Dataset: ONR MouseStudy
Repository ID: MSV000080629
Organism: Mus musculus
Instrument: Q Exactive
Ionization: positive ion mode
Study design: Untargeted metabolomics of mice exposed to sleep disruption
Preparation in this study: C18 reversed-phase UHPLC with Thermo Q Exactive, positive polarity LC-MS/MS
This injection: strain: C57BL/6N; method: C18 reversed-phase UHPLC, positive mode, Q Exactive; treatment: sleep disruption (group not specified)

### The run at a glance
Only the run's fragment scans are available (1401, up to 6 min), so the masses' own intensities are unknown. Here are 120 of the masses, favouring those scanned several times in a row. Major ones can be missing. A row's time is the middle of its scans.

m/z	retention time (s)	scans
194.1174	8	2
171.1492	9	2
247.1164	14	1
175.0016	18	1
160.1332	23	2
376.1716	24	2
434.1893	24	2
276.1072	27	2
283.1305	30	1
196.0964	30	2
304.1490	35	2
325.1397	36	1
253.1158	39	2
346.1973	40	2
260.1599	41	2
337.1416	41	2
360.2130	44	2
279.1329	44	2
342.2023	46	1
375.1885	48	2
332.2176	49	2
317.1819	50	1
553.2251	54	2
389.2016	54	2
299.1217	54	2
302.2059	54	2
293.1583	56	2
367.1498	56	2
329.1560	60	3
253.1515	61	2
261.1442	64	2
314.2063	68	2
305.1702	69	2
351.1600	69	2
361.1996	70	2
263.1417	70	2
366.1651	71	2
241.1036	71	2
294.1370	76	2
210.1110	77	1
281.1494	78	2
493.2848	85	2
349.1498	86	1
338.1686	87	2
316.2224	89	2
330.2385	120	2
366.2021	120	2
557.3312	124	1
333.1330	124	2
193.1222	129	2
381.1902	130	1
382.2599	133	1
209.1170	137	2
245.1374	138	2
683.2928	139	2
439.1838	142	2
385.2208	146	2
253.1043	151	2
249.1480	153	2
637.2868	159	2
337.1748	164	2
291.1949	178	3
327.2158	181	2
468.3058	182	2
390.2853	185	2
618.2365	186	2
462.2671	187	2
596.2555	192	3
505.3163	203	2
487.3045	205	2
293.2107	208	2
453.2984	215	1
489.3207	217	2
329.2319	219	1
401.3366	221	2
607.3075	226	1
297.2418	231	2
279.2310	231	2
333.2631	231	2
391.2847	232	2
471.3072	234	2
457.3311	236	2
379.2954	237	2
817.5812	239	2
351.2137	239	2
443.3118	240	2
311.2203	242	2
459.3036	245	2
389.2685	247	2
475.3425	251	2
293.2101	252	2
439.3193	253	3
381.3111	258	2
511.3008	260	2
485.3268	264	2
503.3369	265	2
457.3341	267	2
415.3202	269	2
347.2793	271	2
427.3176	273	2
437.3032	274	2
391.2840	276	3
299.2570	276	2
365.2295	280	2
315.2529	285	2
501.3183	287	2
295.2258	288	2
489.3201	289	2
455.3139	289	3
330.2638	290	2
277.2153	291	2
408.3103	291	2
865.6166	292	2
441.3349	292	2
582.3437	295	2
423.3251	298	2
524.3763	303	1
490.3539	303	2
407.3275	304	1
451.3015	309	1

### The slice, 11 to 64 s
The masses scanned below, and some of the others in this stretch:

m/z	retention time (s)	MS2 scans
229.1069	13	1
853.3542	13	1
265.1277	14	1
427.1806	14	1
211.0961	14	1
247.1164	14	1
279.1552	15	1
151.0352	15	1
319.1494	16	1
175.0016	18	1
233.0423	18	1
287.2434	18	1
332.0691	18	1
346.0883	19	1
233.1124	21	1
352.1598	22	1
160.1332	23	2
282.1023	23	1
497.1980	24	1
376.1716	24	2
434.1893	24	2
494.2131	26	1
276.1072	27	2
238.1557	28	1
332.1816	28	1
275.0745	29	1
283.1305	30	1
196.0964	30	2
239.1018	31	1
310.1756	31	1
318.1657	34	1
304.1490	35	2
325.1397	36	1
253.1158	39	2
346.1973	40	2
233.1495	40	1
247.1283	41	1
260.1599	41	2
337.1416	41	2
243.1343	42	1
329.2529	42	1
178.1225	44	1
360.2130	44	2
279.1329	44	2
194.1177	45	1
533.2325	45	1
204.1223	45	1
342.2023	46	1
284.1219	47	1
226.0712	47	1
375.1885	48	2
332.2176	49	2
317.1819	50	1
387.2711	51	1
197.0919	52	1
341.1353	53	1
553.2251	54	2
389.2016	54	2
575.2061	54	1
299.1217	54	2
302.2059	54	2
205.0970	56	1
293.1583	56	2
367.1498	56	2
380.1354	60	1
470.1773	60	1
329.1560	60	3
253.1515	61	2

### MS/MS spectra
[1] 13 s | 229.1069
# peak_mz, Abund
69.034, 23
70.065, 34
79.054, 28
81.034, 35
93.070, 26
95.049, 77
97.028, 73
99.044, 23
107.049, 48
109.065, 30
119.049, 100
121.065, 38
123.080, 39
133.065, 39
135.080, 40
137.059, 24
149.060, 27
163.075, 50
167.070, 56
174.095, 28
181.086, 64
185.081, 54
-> Fragments with one fitting formula: 97.028 C5H5O2+, 93.070 C7H9+, 81.034 C5H5O+, 79.054 C6H7+, 70.065 C4H8N+, 69.034 C4H5O+. Possible markers: 70.065 (proline immonium).

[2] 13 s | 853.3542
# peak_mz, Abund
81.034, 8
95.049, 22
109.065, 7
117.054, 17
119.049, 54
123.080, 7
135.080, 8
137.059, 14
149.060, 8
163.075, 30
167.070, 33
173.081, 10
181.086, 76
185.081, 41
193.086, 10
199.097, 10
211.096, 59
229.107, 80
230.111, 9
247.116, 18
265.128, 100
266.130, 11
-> Fragments with one fitting formula: 117.054 C5H9O3+, 109.065 C7H9O+, 81.034 C5H5O+.

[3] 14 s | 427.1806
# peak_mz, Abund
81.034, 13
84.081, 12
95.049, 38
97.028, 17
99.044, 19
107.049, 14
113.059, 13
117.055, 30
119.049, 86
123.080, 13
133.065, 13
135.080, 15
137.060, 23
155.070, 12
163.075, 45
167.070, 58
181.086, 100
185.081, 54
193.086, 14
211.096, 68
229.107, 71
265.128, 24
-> Losses from the precursor: C6H10O5 to 265.128. Fragments with one fitting formula: 117.055 C5H9O3+, 84.081 C5H10N+, 81.034 C5H5O+.

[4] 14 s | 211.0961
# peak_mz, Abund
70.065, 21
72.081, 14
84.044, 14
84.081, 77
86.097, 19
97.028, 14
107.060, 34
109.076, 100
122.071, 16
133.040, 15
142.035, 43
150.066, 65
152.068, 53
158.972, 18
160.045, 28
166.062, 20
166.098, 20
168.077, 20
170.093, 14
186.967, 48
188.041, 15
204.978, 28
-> Fragments with one fitting formula: 109.076 C6H9N2+, 107.060 C6H7N2+, 72.081 C4H10N+, 70.065 C4H8N+. Possible markers: 70.065 (proline immonium).

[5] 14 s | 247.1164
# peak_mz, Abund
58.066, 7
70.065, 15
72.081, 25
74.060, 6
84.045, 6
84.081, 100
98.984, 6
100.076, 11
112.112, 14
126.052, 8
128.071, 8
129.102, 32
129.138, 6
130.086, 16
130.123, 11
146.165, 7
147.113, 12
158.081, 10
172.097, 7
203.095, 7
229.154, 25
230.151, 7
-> Fragments with one fitting formula: 112.112 C7H14N+, 84.081 C5H10N+, 84.045 C4H6NO+, 74.060 C3H8NO+, 72.081 C4H10N+, 70.065 C4H8N+, 58.066 C3H8N+. Possible markers: 84.081 (lysine or pipecolate immonium), 70.065 (proline immonium).

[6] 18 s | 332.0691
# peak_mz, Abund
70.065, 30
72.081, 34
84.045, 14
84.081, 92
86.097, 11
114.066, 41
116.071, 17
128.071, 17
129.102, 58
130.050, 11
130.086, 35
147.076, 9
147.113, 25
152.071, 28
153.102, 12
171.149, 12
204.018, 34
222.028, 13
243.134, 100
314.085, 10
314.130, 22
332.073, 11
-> Fragments with one fitting formula: 147.076 C5H11N2O3+, 130.050 C5H8NO3+, 116.071 C5H10NO2+, 86.097 C5H12N+, 84.081 C5H10N+, 84.045 C4H6NO+, 72.081 C4H10N+, 70.065 C4H8N+. Possible markers: 84.081 (lysine or pipecolate immonium), 70.065 (proline immonium).

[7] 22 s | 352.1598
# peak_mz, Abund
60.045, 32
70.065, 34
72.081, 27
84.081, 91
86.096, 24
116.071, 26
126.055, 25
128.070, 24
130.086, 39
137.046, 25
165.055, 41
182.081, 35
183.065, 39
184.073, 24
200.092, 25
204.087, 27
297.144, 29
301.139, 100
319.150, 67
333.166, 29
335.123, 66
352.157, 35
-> Fragments with one fitting formula: 116.071 C5H10NO2+, 86.096 C5H12N+, 84.081 C5H10N+, 72.081 C4H10N+, 70.065 C4H8N+, 60.045 C2H6NO+. Possible markers: 84.081 (lysine or pipecolate immonium), 70.065 (proline immonium).

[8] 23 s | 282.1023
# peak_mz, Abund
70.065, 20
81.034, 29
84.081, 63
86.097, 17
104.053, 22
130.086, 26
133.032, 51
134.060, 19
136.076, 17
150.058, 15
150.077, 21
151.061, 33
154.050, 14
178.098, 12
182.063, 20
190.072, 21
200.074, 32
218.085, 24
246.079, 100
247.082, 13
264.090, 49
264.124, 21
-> Fragments with one fitting formula: 86.097 C5H12N+, 84.081 C5H10N+, 81.034 C5H5O+, 70.065 C4H8N+. Possible markers: 86.097 (leucine or isoleucine immonium), 84.081 (lysine or pipecolate immonium), 70.065 (proline immonium).

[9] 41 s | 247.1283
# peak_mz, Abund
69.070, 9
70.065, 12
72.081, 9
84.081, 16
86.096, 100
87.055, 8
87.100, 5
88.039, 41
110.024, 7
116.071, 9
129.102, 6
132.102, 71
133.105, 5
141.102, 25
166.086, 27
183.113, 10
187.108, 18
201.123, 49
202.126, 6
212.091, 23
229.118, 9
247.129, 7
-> Level 2: aspartylleucine | C10H18N2O5 | [M+H]+ | CC(C)CC(NC(=O)C(N)CC(=O)O)C(=O)O Regioisomers cannot be ruled out by MS2.
Peaks:
- 69.070: C5H9+ (loss of C5H10N2O5)
- 70.065: C4H8N+ (loss of C6H11NO5)
- 72.081: C4H10N+ (loss of C6H9NO5)
- 84.081: C5H10N+ (loss of C5H9NO5)
- 86.096: C5H12N+ (loss of C5H7NO5)
- 87.055: C3H7N2O+ (loss of C7H12O4)
- 88.039: C3H6NO2+ (loss of C7H13NO3)
- 110.024: C5H4NO2+
- 116.071: C5H10NO2+ (loss of C5H9NO3)
- 129.102: C6H13N2O+ (loss of C4H6O4)
- 132.102: C6H14NO2+ (loss of C4H5NO3)
- 141.102: C7H13N2O+ (loss of C3H6O4)
- 166.086: C9H12NO2+
- 183.113: C9H15N2O2+ (loss of CH2O2 + H2O)
- 187.108: C8H15N2O3+ (loss of C2H4O2)
- 201.123: C9H17N2O3+ (loss of CH2O2)
- 212.091: C10H14NO4+ (loss of H2O + NH3)
- 229.118: C10H17N2O4+ (loss of H2O)
- 247.129: C10H19N2O5+ precursor

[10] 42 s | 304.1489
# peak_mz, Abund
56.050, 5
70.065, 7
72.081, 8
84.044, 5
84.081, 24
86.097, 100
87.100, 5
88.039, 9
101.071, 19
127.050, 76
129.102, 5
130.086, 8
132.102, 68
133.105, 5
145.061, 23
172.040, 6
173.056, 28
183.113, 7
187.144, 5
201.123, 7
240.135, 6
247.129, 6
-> Likely formula C12H21N3O6 ([M+H]+, ion C12H22N3O6+). Estimated probability 0.99.
Ranked candidates for C12H21N3O6 [M+H]+:
- 0.15 Gly-Asp-Ile, CCC(C)C(NC(=O)C(CC(=O)O)NC(=O)CN)C(=O)O
- 0.07 Gly-Asp-Leu, CC(C)CC(NC(=O)C(CC(=O)O)NC(=O)CN)C(=O)O
- 0.04 Asp-Gly-Leu, CC(C)CC(NC(=O)CNC(=O)C(N)CC(=O)O)C(=O)O
- 0.74 other
Peaks:
- 56.050: C3H6N+
- 70.065: C4H8N+
- 72.081: C4H10N+
- 84.044: C4H6NO+
- 84.081: C5H10N+
- 86.097: C5H12N+
- 88.039: C3H6NO2+
- 101.071: C4H9N2O+
- 127.050: C5H7N2O2+ (loss of C7H15NO4)
- 129.102: C6H13N2O+ (loss of C6H9NO5)
- 130.086: C6H12NO2+ (loss of C6H10N2O4)
- 132.102: C6H14NO2+ (loss of C6H8N2O4)
- 145.061: C5H9N2O3+ (loss of C7H13NO3)
- 172.040: C10H6NO2+
- 173.056: C6H9N2O4+ (loss of C6H13NO2)
- 183.113: C9H15N2O2+ (loss of C3H7NO4)
- 187.144: C9H19N2O2+ (loss of C3H3NO4)
- 201.123: C9H17N2O3+ (loss of C3H5NO3)
- 240.135: C11H18N3O3+ (loss of CH2O2 + H2O)
- 247.129: C10H19N2O5+ (loss of C2H3NO)

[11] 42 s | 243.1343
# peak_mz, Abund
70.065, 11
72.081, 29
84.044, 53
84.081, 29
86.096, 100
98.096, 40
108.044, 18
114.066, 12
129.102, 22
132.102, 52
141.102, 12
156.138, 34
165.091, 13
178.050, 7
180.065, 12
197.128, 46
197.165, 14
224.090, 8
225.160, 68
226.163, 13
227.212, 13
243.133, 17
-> Composition C11H19N2O4+; not identified further. Estimated probability 1.00.
Peaks:
- 70.065: C4H8N+ (loss of C7H11NO4)
- 72.081: C4H10N+ (loss of C7H9NO4)
- 84.044: C4H6NO+ (loss of C7H13NO3)
- 84.081: C5H10N+ (loss of C6H9NO4)
- 86.096: C5H12N+ (loss of C6H7NO4)
- 98.096: C6H12N+ (loss of C5H7NO4)
- 108.044: C6H6NO+ (loss of C5H13NO3)
- 129.102: C6H13N2O+ (loss of C5H6O3)
- 132.102: C6H14NO2+ (loss of C5H5NO2)
- 141.102: C7H13N2O+ (loss of C4H6O3)
- 156.138: C9H18NO+ (loss of C2HNO3)
- 165.091: C10H13O2+ (loss of CH6N2O2)
- 180.065: C9H10NO3+
- 197.128: C10H17N2O2+ (loss of CH2O2)
- 243.133: C11H19N2O4+ precursor

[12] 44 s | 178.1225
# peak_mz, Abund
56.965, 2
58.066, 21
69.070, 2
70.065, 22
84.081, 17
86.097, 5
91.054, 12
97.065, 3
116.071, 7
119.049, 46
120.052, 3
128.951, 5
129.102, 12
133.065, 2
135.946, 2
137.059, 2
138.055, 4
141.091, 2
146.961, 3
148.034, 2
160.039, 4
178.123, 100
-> Composition C11H16NO+; not identified further. Estimated probability 1.00.
Ranked candidates for C11H16NO [M]+:
- 0.38 (2-formylphenyl)methyl-trimethylazanium, C[N+](C)(C)Cc1ccccc1C=O
- 0.18 (3-formylphenyl)methyl-trimethylazanium, C[N+](C)(C)Cc1cccc(C=O)c1
- 0.08 trimethyl(phenacyl)azanium, C[N+](C)(C)CC(=O)c1ccccc1
- 0.05 (4-formylphenyl)methyl-trimethylazanium, C[N+](C)(C)Cc1ccc(C=O)cc1
- 0.31 other
Peaks:
- 58.066: C3H8N+ (loss of C8H8O)
- 69.070: C5H9+ (loss of C6H7NO)
- 70.065: C4H8N+ (loss of C7H8O)
- 84.081: C5H10N+ (loss of C6H6O)
- 86.097: C5H12N+ (loss of C6H4O)
- 91.054: C7H7+ (loss of C4H9NO)
- 97.065: C6H9O+ (loss of C5H7N)
- 119.049: C8H7O+ (loss of C3H9N)
- 133.065: C9H9O+ (loss of C2H7N)
- 178.123: C11H16NO+ precursor

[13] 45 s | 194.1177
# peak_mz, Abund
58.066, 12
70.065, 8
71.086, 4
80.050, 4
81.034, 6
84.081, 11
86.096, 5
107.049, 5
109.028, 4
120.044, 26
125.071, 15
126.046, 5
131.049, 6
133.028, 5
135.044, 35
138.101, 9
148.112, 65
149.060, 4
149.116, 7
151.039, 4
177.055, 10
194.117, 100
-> Likely formula C11H15NO2 ([M+H]+, ion C11H16NO2+). Estimated probability 0.94.
Ranked candidates for C11H15NO2 [M+H]+:
- 0.07 2-(ethylamino)-3-phenylpropanoic acid, CCNC(Cc1ccccc1)C(=O)O
- 0.04 N,N-Dimethyl-phenylalanine, CN(C)C(Cc1ccccc1)C(=O)O
- 0.89 other
Peaks:
- 58.066: C3H8N+ (loss of C8H8O2)
- 70.065: C4H8N+ (loss of C7H8O2)
- 71.086: C5H11+ (loss of C6H5NO2)
- 80.050: C5H6N+ (loss of C6H10O2)
- 81.034: C5H5O+ (loss of C6H11NO)
- 84.081: C5H10N+ (loss of C6H6O2)
- 86.096: C5H12N+ (loss of C6H4O2)
- 107.049: C7H7O+ (loss of C4H9NO)
- 109.028: C6H5O2+ (loss of C5H11N)
- 120.044: C7H6NO+ (loss of C4H10O)
- 131.049: C9H7O+
- 135.044: C8H7O2+ (loss of C3H9N)
- 148.112: C10H14N+ (loss of CH2O2)
- 149.060: C9H9O2+ (loss of C2H7N)
- 194.117: C11H16NO2+ precursor

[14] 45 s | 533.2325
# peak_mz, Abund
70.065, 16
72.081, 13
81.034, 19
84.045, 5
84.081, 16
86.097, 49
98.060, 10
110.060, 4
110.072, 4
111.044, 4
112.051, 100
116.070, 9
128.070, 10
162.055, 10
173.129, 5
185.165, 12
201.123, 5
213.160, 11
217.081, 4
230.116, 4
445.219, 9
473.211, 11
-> Losses from the precursor: C2H4O2 to 473.211. Fragments with one fitting formula: 116.070 C5H10NO2+, 86.097 C5H12N+, 84.081 C5H10N+, 81.034 C5H5O+, 72.081 C4H10N+, 70.065 C4H8N+. Possible markers: 86.097 (leucine or isoleucine immonium), 84.081 (lysine or pipecolate immonium), 70.065 (proline immonium).

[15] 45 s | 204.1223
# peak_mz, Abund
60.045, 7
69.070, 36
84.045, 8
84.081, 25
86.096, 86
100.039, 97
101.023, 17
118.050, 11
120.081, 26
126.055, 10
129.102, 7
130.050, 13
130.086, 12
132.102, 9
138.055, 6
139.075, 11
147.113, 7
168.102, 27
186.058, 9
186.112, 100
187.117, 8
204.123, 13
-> Composition C9H18NO4+; not identified further. Estimated probability 1.00.
Peaks:
- 60.045: C2H6NO+ (loss of C7H12O3)
- 69.070: C5H9+ (loss of C4H9NO4)
- 84.045: C4H6NO+ (loss of C5H12O3)
- 84.081: C5H10N+ (loss of C4H8O4)
- 86.096: C5H12N+ (loss of C4H6O4)
- 100.039: C4H6NO2+ (loss of C5H12O2)
- 101.023: C4H5O3+ (loss of C5H13NO)
- 118.050: C4H8NO3+ (loss of C5H10O)
- 120.081: C8H10N+
- 126.055: C6H8NO2+
- 130.050: C5H8NO3+ (loss of C4H10O)
- 130.086: C6H12NO2+ (loss of C3H6O2)
- 132.102: C6H14NO2+ (loss of C3H4O2)
- 138.055: C7H8NO2+
- 139.075: C8H11O2+
- 168.102: C9H14NO2+ (loss of 2 H2O)
- 186.112: C9H16NO3+ (loss of H2O)
- 204.123: C9H18NO4+ precursor

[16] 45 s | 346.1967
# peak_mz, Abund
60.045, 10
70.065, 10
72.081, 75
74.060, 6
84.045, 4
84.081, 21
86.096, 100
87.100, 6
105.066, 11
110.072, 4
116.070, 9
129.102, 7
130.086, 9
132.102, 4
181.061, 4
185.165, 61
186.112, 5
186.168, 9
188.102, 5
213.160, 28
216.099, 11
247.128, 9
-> Likely formula C15H27N3O6 ([M+H]+, ion C15H28N3O6+). Estimated probability 0.99.
Ranked candidates for C15H27N3O6 [M+H]+:
- 0.11 Val-Leu-Asp, CC(C)CC(NC(=O)C(N)C(C)C)C(=O)NC(CC(=O)O)C(=O)O
- 0.05 Val-Ile-Asp, CCC(C)C(NC(=O)C(N)C(C)C)C(=O)NC(CC(=O)O)C(=O)O
- 0.03 Leu-Val-Asp, CC(C)CC(N)C(=O)NC(C(=O)NC(CC(=O)O)C(=O)O)C(C)C
- 0.81 other
Peaks:
- 60.045: C2H6NO+
- 70.065: C4H8N+
- 72.081: C4H10N+
- 74.060: C3H8NO+
- 84.045: C4H6NO+
- 84.081: C5H10N+
- 86.096: C5H12N+
- 105.066: C3H9N2O2+
- 110.072: C5H8N3+
- 116.070: C5H10NO2+
- 129.102: C6H13N2O+
- 130.086: C6H12NO2+
- 181.061: C8H9N2O3+
- 185.165: C10H21N2O+ (loss of C5H7NO5)
- 186.112: C9H16NO3+ (loss of C6H12N2O3)
- 188.102: C7H14N3O3+ (loss of C8H14O3)
- 213.160: C11H21N2O2+ (loss of C4H7NO4)
- 216.099: C8H14N3O4+ (loss of C7H14O2)
- 247.128: C10H19N2O5+ (loss of C5H9NO)

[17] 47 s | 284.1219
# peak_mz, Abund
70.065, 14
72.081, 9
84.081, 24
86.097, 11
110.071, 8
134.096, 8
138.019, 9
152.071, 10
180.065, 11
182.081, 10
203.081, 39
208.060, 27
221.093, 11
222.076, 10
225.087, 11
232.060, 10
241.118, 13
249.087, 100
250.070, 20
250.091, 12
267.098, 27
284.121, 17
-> Composition C12H18N3O5+; not identified further. Estimated probability 0.99.
Peaks:
- 70.065: C4H8N+
- 72.081: C4H10N+
- 84.081: C5H10N+
- 86.097: C5H12N+ (loss of C7H6N2O5)
- 110.071: C5H8N3+ (loss of C7H10O5)
- 134.096: C9H12N+ (loss of C3H6N2O5)
- 138.019: C6H4NO3+ (loss of C6H14N2O2)
- 152.071: C8H10NO2+ (loss of C4H8N2O3)
- 180.065: C9H10NO3+ (loss of C3H8N2O2)
- 182.081: C9H12NO3+ (loss of C3H6N2O2)
- 203.081: C11H11N2O2+
- 208.060: C10H10NO4+ (loss of C2H8N2O)
- 221.093: C11H13N2O3+ (loss of CH5NO2)
- 222.076: C11H12NO4+ (loss of CH6N2O)
- 225.087: C10H13N2O4+ (loss of C2H5NO)
- 241.118: C11H17N2O4+ (loss of HNCO)
- 249.087: C12H13N2O4+ (loss of H2O + NH3)
- 267.098: C12H15N2O5+ (loss of NH3)
- 284.121: C12H18N3O5+ precursor

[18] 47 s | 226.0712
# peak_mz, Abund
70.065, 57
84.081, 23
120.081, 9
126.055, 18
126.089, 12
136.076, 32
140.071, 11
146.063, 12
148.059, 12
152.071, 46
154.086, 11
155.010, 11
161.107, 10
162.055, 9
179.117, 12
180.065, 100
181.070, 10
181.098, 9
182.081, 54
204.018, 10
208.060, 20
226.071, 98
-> Likely formula C10H11NO5 ([M+H]+, ion C10H12NO5+). Estimated probability 0.84.
Peaks:
- 70.065: C4H8N+ (loss of C6H4O5)
- 120.081: C8H10N+ (loss of C2H2O5)
- 126.055: C6H8NO2+ (loss of C4H4O3)
- 136.076: C8H10NO+ (loss of C2H2O4)
- 140.071: C7H10NO2+ (loss of C3H2O3)
- 152.071: C8H10NO2+ (loss of C2H2O3)
- 154.086: C8H12NO2+ (loss of C2O3)
- 162.055: C9H8NO2+ (loss of CH2O2 + H2O)
- 180.065: C9H10NO3+ (loss of CH2O2)
- 182.081: C9H12NO3+ (loss of CO2)
- 208.060: C10H10NO4+ (loss of H2O)
- 226.071: C10H12NO5+ precursor

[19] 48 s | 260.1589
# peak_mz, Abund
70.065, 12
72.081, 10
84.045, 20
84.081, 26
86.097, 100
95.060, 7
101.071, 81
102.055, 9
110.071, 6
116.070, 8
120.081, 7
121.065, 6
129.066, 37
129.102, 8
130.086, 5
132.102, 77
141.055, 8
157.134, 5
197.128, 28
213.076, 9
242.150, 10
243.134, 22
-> Likely formula C11H21N3O4 ([M+H]+, ion C11H22N3O4+). Estimated probability 0.97. Likely class: Carboxylic acids and derivatives.
Peaks:
- 70.065: C4H8N+ (loss of C7H14N2O4)
- 72.081: C4H10N+ (loss of C7H12N2O4)
- 84.045: C4H6NO+ (loss of C7H16N2O3)
- 84.081: C5H10N+ (loss of C6H12N2O4)
- 86.097: C5H12N+ (loss of C6H10N2O4)
- 95.060: C5H7N2+ (loss of C6H15NO4)
- 101.071: C4H9N2O+ (loss of C7H13NO3)
- 102.055: C4H8NO2+ (loss of C7H14N2O2)
- 110.071: C5H8N3+ (loss of C6H14O4)
- 116.070: C5H10NO2+ (loss of C6H12N2O2)
- 120.081: C8H10N+
- 121.065: C8H9O+
- 129.066: C5H9N2O2+ (loss of C6H13NO2)
- 129.102: C6H13N2O+ (loss of C5H9NO3)
- 130.086: C6H12NO2+ (loss of C5H10N2O2)
- 132.102: C6H14NO2+ (loss of C5H8N2O2)
- 141.055: C7H9O3+ (loss of C4H13N3O)
- 157.134: C8H17N2O+ (loss of C3H5NO3)
- 197.128: C10H17N2O2+ (loss of CH5NO2)
- 242.150: C11H20N3O3+ (loss of H2O)
- 243.134: C11H19N2O4+ (loss of NH3)

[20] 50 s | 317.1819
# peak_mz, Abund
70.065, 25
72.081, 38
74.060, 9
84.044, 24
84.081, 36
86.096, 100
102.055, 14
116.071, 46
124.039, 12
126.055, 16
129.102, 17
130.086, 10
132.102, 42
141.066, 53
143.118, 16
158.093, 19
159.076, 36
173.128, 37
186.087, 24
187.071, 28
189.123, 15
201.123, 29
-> Likely formula C13H24N4O5 ([M+H]+, ion C13H25N4O5+). Estimated probability 0.97.
Ranked candidates for C13H24N4O5 [M+H]+:
- 0.05 Gln-Gly-Leu, CC(C)CC(NC(=O)CNC(=O)C(N)CCC(N)=O)C(=O)O
- 0.05 Gln-Gly-Ile, CCC(C)C(NC(=O)CNC(=O)C(N)CCC(N)=O)C(=O)O
- 0.90 other
Peaks:
- 70.065: C4H8N+
- 72.081: C4H10N+
- 74.060: C3H8NO+
- 84.044: C4H6NO+
- 84.081: C5H10N+
- 86.096: C5H12N+
- 102.055: C4H8NO2+
- 116.071: C5H10NO2+
- 124.039: C6H6NO2+ (loss of C7H19N3O3)
- 126.055: C6H8NO2+ (loss of C7H17N3O3)
- 129.102: C6H13N2O+ (loss of C7H12N2O4)
- 130.086: C6H12NO2+ (loss of C7H13N3O3)
- 132.102: C6H14NO2+ (loss of C7H11N3O3)
- 141.066: C6H9N2O2+ (loss of C7H16N2O3)
- 143.118: C7H15N2O+ (loss of C6H10N2O4)
- 158.093: C6H12N3O2+ (loss of C7H13NO3)
- 159.076: C6H11N2O3+ (loss of C7H14N2O2)
- 173.128: C8H17N2O2+ (loss of C5H8N2O3)
- 186.087: C7H12N3O3+ (loss of C6H13NO2)
- 187.071: C7H11N2O4+ (loss of C6H14N2O)
- 189.123: C8H17N2O3+ (loss of C5H8N2O2)
- 201.123: C9H17N2O3+ (loss of C4H8N2O2)

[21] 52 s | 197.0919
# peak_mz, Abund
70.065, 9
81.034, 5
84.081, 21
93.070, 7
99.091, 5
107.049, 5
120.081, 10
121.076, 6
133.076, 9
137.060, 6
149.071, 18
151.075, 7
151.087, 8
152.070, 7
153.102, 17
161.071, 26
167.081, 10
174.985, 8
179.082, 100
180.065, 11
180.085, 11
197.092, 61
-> Composition C9H13N2O3+; not identified further. Estimated probability 0.99.
Peaks:
- 70.065: C4H8N+ (loss of C5H5NO3)
- 81.034: C5H5O+ (loss of C4H8N2O2)
- 84.081: C5H10N+ (loss of C4H3NO3)
- 93.070: C7H9+ (loss of C2H4N2O3)
- 99.091: C5H11N2+ (loss of C4H2O3)
- 107.049: C7H7O+ (loss of C2H6N2O2)
- 120.081: C8H10N+ (loss of CH3NO3)
- 121.076: C7H9N2+ (loss of C2H4O3)
- 133.076: C8H9N2+ (loss of CH2O2 + H2O)
- 137.060: C8H9O2+ (loss of CH4N2O)
- 149.071: C8H9N2O+ (loss of CH4O2)
- 151.087: C8H11N2O+ (loss of CH2O2)
- 152.070: C8H10NO2+ (loss of CH3NO)
- 153.102: C8H13N2O+ (loss of CO2)
- 161.071: C9H9N2O+ (loss of 2 H2O)
- 167.081: C8H11N2O2+ (loss of CH2O)
- 179.082: C9H11N2O2+ (loss of H2O)
- 180.065: C9H10NO3+ (loss of NH3)
- 197.092: C9H13N2O3+ precursor

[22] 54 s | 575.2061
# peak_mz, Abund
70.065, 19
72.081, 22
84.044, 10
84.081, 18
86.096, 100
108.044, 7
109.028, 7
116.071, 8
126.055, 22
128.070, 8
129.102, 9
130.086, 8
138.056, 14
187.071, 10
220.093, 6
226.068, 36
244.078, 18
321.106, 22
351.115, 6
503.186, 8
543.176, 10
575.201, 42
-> Likely formula C22H36N2O14 ([M+Na]+, ion C22H36N2NaO14+). This ion alone may not settle the call. Estimated probability 0.72.
Peaks:
- 70.065: C4H8N+
- 72.081: C4H10N+
- 84.044: C4H6NO+
- 84.081: C5H10N+
- 86.096: C5H12N+
- 108.044: C6H6NO+
- 109.028: C6H5O2+
- 116.071: C5H10NO2+
- 126.055: C6H8NO2+
- 128.070: C6H10NO2+
- 129.102: C6H13N2O+
- 130.086: C6H12NO2+
- 138.056: C7H8NO2+
- 187.071: C7H11N2O4+
- 220.093: C10H15NNaO3+
- 226.068: C8H13NNaO5+
- 244.078: C8H15NNaO6+
- 321.106: C13H18N2NaO6+
- 575.201: C22H36N2NaO14+ precursor

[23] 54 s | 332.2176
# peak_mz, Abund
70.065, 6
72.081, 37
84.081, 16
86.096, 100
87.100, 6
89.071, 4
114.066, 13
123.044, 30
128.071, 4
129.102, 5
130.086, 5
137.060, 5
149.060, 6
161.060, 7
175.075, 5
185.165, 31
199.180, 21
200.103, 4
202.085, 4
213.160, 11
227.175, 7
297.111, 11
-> Likely formula C15H29N3O5 ([M+H]+, ion C15H30N3O5+). Estimated probability 0.94.
Ranked candidates for C15H29N3O5 [M+H]+:
- 0.08 Leu-Val-Thr, CC(C)CC(N)C(=O)NC(C(=O)NC(C(=O)O)C(C)O)C(C)C
- 0.03 Ile-Val-Thr, CCC(C)C(N)C(=O)NC(C(=O)NC(C(=O)O)C(C)O)C(C)C
- 0.89 other
Peaks:
- 70.065: C4H8N+
- 72.081: C4H10N+
- 84.081: C5H10N+
- 86.096: C5H12N+
- 114.066: C4H8N3O+
- 123.044: C7H7O2+
- 129.102: C6H13N2O+
- 130.086: C6H12NO2+
- 137.060: C8H9O2+
- 149.060: C9H9O2+
- 161.060: C10H9O2+
- 175.075: C11H11O2+
- 185.165: C10H21N2O+ (loss of C5H9NO4)
- 199.180: C11H23N2O+ (loss of C4H7NO4)
- 200.103: C8H14N3O3+ (loss of C7H16O2)
- 213.160: C11H21N2O2+ (loss of C4H9NO3)
- 227.175: C12H23N2O2+ (loss of C3H7NO3)

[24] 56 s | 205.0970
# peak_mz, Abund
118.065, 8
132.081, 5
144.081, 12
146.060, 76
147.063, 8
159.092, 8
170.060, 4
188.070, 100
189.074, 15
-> C11H12N2O2, seen as [M+H]+. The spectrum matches Tryptophan, c1ccc2[nH]cc(CC(N)C(=O)O)c2c1 (MSI level 2). Ambiguous: O=C(O)CNCc1c[nH]c2ccccc12 fits too.
Peaks:
- 118.065: C8H8N+ (loss of C3H5NO2)
- 132.081: C9H10N+ (loss of C2H3NO2)
- 144.081: C10H10N+ (loss of CH3NO2)
- 146.060: C9H8NO+ (loss of C2H5NO)
- 159.092: C10H11N2+ (loss of CH2O2)
- 170.060: C11H8NO+ (loss of H2O + NH3)
- 188.070: C11H10NO2+ (loss of NH3)

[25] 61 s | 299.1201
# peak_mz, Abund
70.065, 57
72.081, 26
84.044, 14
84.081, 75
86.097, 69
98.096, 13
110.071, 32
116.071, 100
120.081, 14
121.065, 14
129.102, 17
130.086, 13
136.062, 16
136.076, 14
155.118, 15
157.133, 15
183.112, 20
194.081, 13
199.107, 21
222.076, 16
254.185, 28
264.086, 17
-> Fragments with one fitting formula: 155.118 C8H15N2O+, 120.081 C8H10N+, 116.071 C5H10NO2+, 98.096 C6H12N+, 86.097 C5H12N+, 84.081 C5H10N+, 84.044 C4H6NO+, 72.081 C4H10N+, 70.065 C4H8N+. Possible markers: 86.097 (leucine or isoleucine immonium), 84.081 (lysine or pipecolate immonium), 70.065 (proline immonium).

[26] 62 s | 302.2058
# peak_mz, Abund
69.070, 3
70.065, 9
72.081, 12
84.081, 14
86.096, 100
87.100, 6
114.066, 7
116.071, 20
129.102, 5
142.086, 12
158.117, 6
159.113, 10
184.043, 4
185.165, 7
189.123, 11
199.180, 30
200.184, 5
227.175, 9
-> Likely formula C14H27N3O4 ([M+H]+, ion C14H28N3O4+). Estimated probability 0.98.
Peaks:
- 70.065: C4H8N+
- 72.081: C4H10N+
- 84.081: C5H10N+
- 86.096: C5H12N+
- 114.066: C4H8N3O+ (loss of C10H20O3)
- 116.071: C5H10NO2+ (loss of C9H18N2O2)
- 129.102: C6H13N2O+ (loss of C8H15NO3)
- 142.086: C7H12NO2+ (loss of C7H16N2O2)
- 158.117: C8H16NO2+ (loss of C6H12N2O2)
- 159.113: C7H15N2O2+ (loss of C7H13NO2)
- 185.165: C10H21N2O+ (loss of C4H7NO3)
- 189.123: C8H17N2O3+ (loss of C6H11NO)
- 199.180: C11H23N2O+ (loss of C3H5NO3)
- 227.175: C12H23N2O2+ (loss of C2H5NO2)

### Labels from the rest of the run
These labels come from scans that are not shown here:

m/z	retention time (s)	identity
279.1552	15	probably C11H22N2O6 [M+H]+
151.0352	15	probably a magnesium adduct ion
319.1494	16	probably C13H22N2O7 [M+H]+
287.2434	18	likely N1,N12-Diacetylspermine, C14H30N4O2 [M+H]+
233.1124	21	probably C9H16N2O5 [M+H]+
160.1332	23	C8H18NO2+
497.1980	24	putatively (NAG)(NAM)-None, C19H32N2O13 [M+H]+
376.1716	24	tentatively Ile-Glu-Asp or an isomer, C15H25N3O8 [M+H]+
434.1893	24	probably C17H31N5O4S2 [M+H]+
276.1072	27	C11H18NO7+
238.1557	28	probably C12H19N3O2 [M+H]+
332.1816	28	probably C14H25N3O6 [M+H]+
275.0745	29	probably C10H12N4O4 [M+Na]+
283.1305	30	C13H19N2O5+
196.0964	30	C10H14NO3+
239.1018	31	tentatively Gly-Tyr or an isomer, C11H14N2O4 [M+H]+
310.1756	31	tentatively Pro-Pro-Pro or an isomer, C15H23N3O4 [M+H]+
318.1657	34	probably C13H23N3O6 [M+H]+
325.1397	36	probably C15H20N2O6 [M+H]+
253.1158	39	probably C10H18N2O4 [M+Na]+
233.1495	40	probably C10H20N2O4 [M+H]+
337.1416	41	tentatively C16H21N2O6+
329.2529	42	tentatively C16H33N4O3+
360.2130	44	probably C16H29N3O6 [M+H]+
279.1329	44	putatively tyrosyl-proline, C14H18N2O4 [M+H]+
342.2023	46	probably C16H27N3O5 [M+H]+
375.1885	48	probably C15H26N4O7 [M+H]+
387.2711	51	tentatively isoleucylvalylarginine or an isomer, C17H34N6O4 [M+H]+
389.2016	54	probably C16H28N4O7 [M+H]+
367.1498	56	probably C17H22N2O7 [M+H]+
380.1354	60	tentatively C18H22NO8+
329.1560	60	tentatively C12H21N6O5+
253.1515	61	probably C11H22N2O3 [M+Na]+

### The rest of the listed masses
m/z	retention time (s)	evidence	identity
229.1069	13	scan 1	unknown
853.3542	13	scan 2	unknown
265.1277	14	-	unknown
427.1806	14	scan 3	unknown
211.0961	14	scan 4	unknown
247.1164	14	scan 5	unknown
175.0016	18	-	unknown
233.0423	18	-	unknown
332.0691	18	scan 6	unknown
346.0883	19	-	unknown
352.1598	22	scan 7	unknown
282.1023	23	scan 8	unknown
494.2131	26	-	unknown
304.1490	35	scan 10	probably C12H21N3O6 [M+H]+
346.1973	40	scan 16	probably C15H27N3O6 [M+H]+
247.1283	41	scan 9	putatively aspartylleucine or an isomer, C10H18N2O5 [M+H]+
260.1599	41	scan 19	probably C11H21N3O4 [M+H]+
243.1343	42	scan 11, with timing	probably [M+H-NH3]+ of the molecule that gives 260.1599 (C11H21N3O4)
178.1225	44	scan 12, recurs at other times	C11H16NO+ (perhaps background, or a peak's tail)
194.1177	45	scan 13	probably C11H15NO2 [M+H]+
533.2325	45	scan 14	unknown
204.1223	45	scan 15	C9H18NO4+
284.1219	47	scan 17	C12H18N3O5+
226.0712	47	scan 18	probably C10H11NO5 [M+H]+
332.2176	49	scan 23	probably C15H29N3O5 [M+H]+
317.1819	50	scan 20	probably C13H24N4O5 [M+H]+
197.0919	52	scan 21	C9H13N2O3+
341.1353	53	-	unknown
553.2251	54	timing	probably [M+H]+ of the molecule that gives 575.2061 (C22H36N2O14)
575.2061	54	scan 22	probably C22H36N2O14 [M+Na]+
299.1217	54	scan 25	unknown
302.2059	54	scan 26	probably C14H27N3O4 [M+H]+
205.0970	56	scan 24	putatively Tryptophan or an isomer, C11H12N2O2 [M+H]+
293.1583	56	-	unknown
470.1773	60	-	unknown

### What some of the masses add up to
- At 41 s, 2 masses probably come from one molecule, C11H21N3O4: 260.1599 [M+H]+ and 243.1343 [M+H-NH3]+.
- At 54 s, 2 masses probably come from one molecule, C22H36N2O14: 575.2061 [M+Na]+ and 553.2251 [M+H]+.